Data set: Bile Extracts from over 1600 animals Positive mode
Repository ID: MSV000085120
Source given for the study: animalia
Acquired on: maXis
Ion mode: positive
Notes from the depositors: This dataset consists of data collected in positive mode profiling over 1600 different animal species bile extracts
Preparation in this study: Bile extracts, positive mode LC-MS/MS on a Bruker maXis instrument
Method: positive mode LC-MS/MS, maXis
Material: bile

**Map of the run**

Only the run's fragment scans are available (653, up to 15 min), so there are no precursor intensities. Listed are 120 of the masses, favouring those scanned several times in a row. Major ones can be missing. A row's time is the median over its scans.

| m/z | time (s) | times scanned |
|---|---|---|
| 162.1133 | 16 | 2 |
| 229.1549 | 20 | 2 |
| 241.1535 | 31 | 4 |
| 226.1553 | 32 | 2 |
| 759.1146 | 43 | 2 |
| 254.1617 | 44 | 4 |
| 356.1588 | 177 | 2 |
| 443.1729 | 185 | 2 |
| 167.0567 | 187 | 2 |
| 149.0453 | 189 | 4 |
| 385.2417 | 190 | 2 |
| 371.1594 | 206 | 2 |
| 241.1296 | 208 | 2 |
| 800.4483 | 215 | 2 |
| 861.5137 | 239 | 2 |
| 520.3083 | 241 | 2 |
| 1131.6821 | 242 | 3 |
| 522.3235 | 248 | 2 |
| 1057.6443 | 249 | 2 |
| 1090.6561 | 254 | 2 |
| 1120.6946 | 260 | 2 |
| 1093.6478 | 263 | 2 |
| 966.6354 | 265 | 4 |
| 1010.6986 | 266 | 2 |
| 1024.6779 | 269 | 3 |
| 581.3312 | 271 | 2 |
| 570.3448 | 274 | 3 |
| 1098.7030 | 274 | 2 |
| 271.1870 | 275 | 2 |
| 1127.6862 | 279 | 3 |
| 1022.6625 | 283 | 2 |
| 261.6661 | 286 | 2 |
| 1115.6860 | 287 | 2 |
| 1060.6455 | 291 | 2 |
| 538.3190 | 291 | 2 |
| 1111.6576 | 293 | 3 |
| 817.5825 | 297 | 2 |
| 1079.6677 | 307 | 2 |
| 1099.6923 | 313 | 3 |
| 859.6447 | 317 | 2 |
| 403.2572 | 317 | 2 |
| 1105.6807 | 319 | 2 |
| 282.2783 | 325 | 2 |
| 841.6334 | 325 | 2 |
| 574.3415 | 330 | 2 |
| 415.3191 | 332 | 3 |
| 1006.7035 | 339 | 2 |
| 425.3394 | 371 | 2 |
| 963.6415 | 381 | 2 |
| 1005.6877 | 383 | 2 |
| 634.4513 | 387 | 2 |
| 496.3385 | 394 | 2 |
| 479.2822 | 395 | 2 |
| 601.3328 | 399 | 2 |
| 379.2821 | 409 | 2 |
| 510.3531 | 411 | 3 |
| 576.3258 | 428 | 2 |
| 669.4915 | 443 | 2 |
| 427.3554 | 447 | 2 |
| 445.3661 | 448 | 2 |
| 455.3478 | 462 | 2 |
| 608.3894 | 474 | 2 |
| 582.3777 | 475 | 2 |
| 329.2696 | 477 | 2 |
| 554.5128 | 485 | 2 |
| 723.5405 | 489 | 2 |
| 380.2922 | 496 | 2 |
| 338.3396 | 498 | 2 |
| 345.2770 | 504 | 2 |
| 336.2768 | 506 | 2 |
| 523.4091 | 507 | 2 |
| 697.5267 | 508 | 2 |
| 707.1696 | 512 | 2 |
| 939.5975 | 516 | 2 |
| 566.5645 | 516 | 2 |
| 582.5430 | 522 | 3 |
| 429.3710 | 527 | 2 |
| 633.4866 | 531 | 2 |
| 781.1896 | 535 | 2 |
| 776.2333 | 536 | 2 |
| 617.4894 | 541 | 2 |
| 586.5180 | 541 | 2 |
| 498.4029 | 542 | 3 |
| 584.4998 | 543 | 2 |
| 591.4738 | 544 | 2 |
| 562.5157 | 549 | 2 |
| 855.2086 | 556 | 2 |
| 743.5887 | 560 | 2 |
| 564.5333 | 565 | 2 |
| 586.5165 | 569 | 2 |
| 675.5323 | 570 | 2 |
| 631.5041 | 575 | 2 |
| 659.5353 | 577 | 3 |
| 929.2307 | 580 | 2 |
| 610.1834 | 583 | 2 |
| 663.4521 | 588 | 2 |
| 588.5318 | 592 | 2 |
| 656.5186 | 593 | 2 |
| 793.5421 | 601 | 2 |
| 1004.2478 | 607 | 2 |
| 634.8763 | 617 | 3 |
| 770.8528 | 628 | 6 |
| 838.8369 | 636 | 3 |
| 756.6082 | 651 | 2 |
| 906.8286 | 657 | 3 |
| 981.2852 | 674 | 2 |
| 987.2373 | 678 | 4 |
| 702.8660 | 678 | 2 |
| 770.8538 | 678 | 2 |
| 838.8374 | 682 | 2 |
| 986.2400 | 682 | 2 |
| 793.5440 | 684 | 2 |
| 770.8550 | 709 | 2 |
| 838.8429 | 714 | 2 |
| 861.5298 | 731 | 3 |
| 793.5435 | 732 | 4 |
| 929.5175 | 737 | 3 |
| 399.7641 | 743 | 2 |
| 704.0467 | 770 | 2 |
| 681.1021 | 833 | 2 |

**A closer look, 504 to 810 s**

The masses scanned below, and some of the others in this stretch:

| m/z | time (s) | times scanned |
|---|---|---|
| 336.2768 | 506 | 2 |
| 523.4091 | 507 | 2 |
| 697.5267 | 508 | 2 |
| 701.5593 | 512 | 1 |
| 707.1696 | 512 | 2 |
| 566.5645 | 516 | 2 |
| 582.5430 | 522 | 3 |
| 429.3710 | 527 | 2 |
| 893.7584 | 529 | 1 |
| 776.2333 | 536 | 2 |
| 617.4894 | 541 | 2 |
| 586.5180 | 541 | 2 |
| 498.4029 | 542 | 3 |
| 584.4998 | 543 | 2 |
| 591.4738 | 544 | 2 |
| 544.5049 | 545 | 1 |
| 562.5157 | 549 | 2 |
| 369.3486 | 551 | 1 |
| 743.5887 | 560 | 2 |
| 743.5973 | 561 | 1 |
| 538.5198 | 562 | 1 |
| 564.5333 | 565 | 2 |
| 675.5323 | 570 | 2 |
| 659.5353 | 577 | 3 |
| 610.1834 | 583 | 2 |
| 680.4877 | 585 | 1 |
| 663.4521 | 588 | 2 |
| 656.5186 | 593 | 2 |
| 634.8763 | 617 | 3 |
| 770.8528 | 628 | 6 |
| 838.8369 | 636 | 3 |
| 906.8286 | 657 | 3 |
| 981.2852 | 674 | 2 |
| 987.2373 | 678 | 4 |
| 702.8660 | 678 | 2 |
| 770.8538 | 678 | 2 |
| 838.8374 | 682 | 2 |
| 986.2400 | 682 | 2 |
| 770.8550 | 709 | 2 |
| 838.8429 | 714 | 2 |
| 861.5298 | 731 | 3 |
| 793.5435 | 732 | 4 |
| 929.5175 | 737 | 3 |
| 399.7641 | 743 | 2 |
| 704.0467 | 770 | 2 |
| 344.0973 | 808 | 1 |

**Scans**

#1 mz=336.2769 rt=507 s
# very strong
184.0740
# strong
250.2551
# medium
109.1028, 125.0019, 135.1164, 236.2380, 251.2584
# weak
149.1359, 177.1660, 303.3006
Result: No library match. Tentative formulas, best first: C17H38NO5+ 0.09. Fragments with one fitting formula: 109.1028 C8H13+.

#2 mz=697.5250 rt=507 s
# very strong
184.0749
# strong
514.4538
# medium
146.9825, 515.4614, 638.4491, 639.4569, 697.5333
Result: The ion is C37H75N2NaO6P+.
Peak formulas, by exact mass: 638.4491: C34H66NNaO6P+ (loss of C3H9N) | 697.5333: C37H75N2NaO6P+ precursor

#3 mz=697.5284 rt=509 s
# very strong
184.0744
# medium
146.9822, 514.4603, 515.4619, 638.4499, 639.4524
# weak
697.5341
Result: The ion is C37H75N2NaO6P+.
Peak formulas, by exact mass: 146.9822: C2H5NaO4P+ | 638.4499: C34H66NNaO6P+ (loss of C3H9N) | 697.5341: C37H75N2NaO6P+ precursor

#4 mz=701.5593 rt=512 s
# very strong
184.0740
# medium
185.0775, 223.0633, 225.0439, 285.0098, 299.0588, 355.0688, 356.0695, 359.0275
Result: sphingomyelin; SM 34:2;O2; C39H77N2O6P; [M+H]+.

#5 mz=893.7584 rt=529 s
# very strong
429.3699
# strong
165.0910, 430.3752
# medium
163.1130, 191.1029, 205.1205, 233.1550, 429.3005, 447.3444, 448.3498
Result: The ion is C58H101O6+.
Peak formulas, by exact mass: 163.1130: C11H15O+ | 165.0910: C10H13O2+ | 205.1205: C13H17O2+ | 233.1550: C15H21O2+ | 429.3005: C27H41O4+ | 429.3699: C29H49O2+ | 447.3444: C28H47O4+

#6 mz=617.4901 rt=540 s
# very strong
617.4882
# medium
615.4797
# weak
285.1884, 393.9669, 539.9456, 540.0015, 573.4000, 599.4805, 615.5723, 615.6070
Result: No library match. Formula: undetermined. Neutral losses: H2O to 599.4805.

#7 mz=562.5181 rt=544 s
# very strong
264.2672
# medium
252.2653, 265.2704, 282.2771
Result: Fragments are those of a ceramide. Mass fits Cer 18:1;O2/18:2, C36H67NO3, as [M+H]+.
Peak formulas, by exact mass: 264.2672: C18H34N+ | 282.2771: C18H36NO+

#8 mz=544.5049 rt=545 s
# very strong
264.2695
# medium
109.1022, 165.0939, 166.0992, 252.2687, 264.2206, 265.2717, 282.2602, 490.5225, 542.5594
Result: Level 3: Cer 18:1;O2/18:2 | C36H67NO3 | [M+H-H2O]+.
Peak formulas, by exact mass: 109.1022: C8H13+ | 252.2687: C17H34N+ | 264.2695: C18H34N+

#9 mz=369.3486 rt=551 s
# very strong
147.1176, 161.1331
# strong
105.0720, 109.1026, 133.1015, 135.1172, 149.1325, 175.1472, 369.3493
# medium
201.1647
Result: The ion is C27H45+. Class: Steroids and steroid derivatives.
Peak formulas, by exact mass: 109.1026: C8H13+ | 133.1015: C10H13+ | 135.1172: C10H15+ | 147.1176: C11H15+ | 149.1325: C11H17+ | 161.1331: C12H17+ | 175.1472: C13H19+ (loss of C14H26) | 201.1647: C15H21+ (loss of C12H24) | 369.3493: C27H45+ precursor

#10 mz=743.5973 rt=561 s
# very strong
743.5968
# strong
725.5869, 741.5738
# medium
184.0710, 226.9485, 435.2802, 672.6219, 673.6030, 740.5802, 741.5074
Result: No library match. Formula: undetermined. Neutral losses: H2O to 725.5869.

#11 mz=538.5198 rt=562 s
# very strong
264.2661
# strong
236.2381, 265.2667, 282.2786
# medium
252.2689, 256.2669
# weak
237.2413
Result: ceramide; Cer 18:1;O2/16:0; C34H67NO3; [M+H]+.
Peak formulas, by exact mass: 236.2381: C16H30N+ | 252.2689: C17H34N+ | 264.2661: C18H34N+ | 282.2786: C18H36NO+

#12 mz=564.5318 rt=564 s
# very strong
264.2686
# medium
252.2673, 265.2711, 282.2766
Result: ceramide; Cer 18:1;O2/18:1; C36H69NO3; [M+H]+. Double-bond positions are not determined.
Peak formulas, by exact mass: 252.2673: C17H34N+ | 264.2686: C18H34N+ | 282.2766: C18H36NO+

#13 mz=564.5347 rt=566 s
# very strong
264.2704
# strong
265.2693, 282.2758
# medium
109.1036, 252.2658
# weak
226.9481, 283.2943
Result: Level 3: Cer 18:1;O2/18:1 | C36H69NO3 | [M+H]+.
Peak formulas, by exact mass: 264.2704: C18H34N+

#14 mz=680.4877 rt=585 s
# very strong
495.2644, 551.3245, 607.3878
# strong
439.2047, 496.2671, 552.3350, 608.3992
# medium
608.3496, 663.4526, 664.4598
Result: Likely Tris(2,4-di-tert-butylphenyl)phosphate, CC(C)(C)c1ccc(OP(=O)(Oc2ccc(C(C)(C)C)cc2C(C)(C)C)Oc2ccc(C(C)(C)C)cc2C(C)(C)C)c(C(C)(C)C)c1 (C42H63O4P, [M+NH4]+). Class: Organic phosphoric acids and derivatives.
Possible structures for C42H63O4P [M+NH4]+ (probability): Tris(2,4-di-tert-butylphenyl)phosphate, CC(C)(C)c1ccc(OP(=O)(Oc2ccc(C(C)(C)C)cc2C(C)(C)C)Oc2ccc(C(C)(C)C)cc2C(C)(C)C)c(C(C)(C)C)c1: 78% | none of these: 22%
Peak formulas, by exact mass: 439.2047: C26H32O4P+ | 495.2644: C30H40O4P+ (loss of C12H27N) | 551.3245: C34H48O4P+ (loss of C8H19N) | 607.3878: C38H56O4P+ (loss of C4H11N) | 663.4526: C42H64O4P+ (loss of NH3)

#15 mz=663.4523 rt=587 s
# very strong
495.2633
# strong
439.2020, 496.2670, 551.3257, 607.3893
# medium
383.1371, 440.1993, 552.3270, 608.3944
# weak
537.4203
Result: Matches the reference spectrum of Tris(2,4-di-tert-butylphenyl)phosphate. Formula C42H63O4P, ion [M+H]+, structure O(c1ccc(C(C)(C)C)cc1C(C)(C)C)P(=O)(Oc1ccc(C(C)(C)C)cc1C(C)(C)C)Oc1ccc(C(C)(C)C)cc1C(C)(C)C. Class: Organic acids and derivatives / Organic phosphoric acids and derivatives.
Peak formulas, by exact mass: 383.1371: C22H24O4P+ | 439.2020: C26H32O4P+ | 495.2633: C30H40O4P+ (loss of C12H24) | 551.3257: C34H48O4P+ (loss of C8H16) | 607.3893: C38H56O4P+ (loss of C4H8)

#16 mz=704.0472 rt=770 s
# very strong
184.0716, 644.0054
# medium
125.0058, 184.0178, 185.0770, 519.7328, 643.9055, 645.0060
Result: Ion C18H21F3N3O23+; neutral C18H20F3N3O23, RDBE 9; structure open.
Peak formulas, by exact mass: 125.0058: C3H3F2O3+

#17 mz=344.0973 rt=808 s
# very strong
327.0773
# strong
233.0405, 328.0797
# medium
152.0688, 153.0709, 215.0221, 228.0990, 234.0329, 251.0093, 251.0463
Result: Likely metal adduct ion.

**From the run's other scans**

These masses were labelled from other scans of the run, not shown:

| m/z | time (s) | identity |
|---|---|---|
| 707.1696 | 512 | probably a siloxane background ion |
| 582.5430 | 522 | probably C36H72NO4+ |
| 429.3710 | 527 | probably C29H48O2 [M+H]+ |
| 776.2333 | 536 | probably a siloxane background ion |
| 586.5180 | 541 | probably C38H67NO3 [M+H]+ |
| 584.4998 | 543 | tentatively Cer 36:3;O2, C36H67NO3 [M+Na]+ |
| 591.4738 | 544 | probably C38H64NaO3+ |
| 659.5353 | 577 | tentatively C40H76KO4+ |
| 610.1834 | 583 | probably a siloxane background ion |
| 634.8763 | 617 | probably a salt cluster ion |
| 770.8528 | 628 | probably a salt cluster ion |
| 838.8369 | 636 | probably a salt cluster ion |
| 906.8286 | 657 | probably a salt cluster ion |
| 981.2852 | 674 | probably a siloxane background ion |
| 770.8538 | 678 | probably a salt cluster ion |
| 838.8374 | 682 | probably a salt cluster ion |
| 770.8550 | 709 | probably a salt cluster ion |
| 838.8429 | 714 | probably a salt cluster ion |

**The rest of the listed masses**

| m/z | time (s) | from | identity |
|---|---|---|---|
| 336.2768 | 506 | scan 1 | not assigned |
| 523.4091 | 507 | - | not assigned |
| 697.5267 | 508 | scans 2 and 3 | C37H75N2NaO6P+ |
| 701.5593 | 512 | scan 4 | SM 34:2;O2, C39H77N2O6P [M+H]+ |
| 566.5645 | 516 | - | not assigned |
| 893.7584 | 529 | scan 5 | C58H101O6+ |
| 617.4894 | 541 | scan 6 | not assigned |
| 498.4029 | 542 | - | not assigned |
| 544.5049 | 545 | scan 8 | Cer 18:1;O2/18:2, C36H67NO3 [M+H-H2O]+ |
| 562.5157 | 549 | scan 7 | Cer 18:1;O2/18:2, C36H67NO3 [M+H]+ |
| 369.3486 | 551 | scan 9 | C27H45+ |
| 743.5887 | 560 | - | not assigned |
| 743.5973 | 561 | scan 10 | not assigned |
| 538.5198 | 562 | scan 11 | Cer 18:1;O2/16:0, C34H67NO3 [M+H]+ |
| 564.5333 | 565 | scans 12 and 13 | Cer 18:1;O2/18:1, C36H69NO3 [M+H]+ |
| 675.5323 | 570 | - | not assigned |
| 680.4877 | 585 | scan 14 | likely Tris(2,4-di-tert-butylphenyl)phosphate, C42H63O4P [M+NH4]+, usually a lab contaminant |
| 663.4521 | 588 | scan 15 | putatively Tris(2,4-di-tert-butylphenyl)phosphate, C42H63O4P [M+H]+, usually a lab contaminant |
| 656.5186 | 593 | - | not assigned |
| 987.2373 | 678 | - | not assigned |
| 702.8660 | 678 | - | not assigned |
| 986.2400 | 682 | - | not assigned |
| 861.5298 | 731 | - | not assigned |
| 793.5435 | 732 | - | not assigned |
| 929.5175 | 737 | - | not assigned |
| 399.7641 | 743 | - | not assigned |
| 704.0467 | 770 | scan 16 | C18H21F3N3O23+ |
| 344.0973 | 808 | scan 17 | probably a metal adduct ion |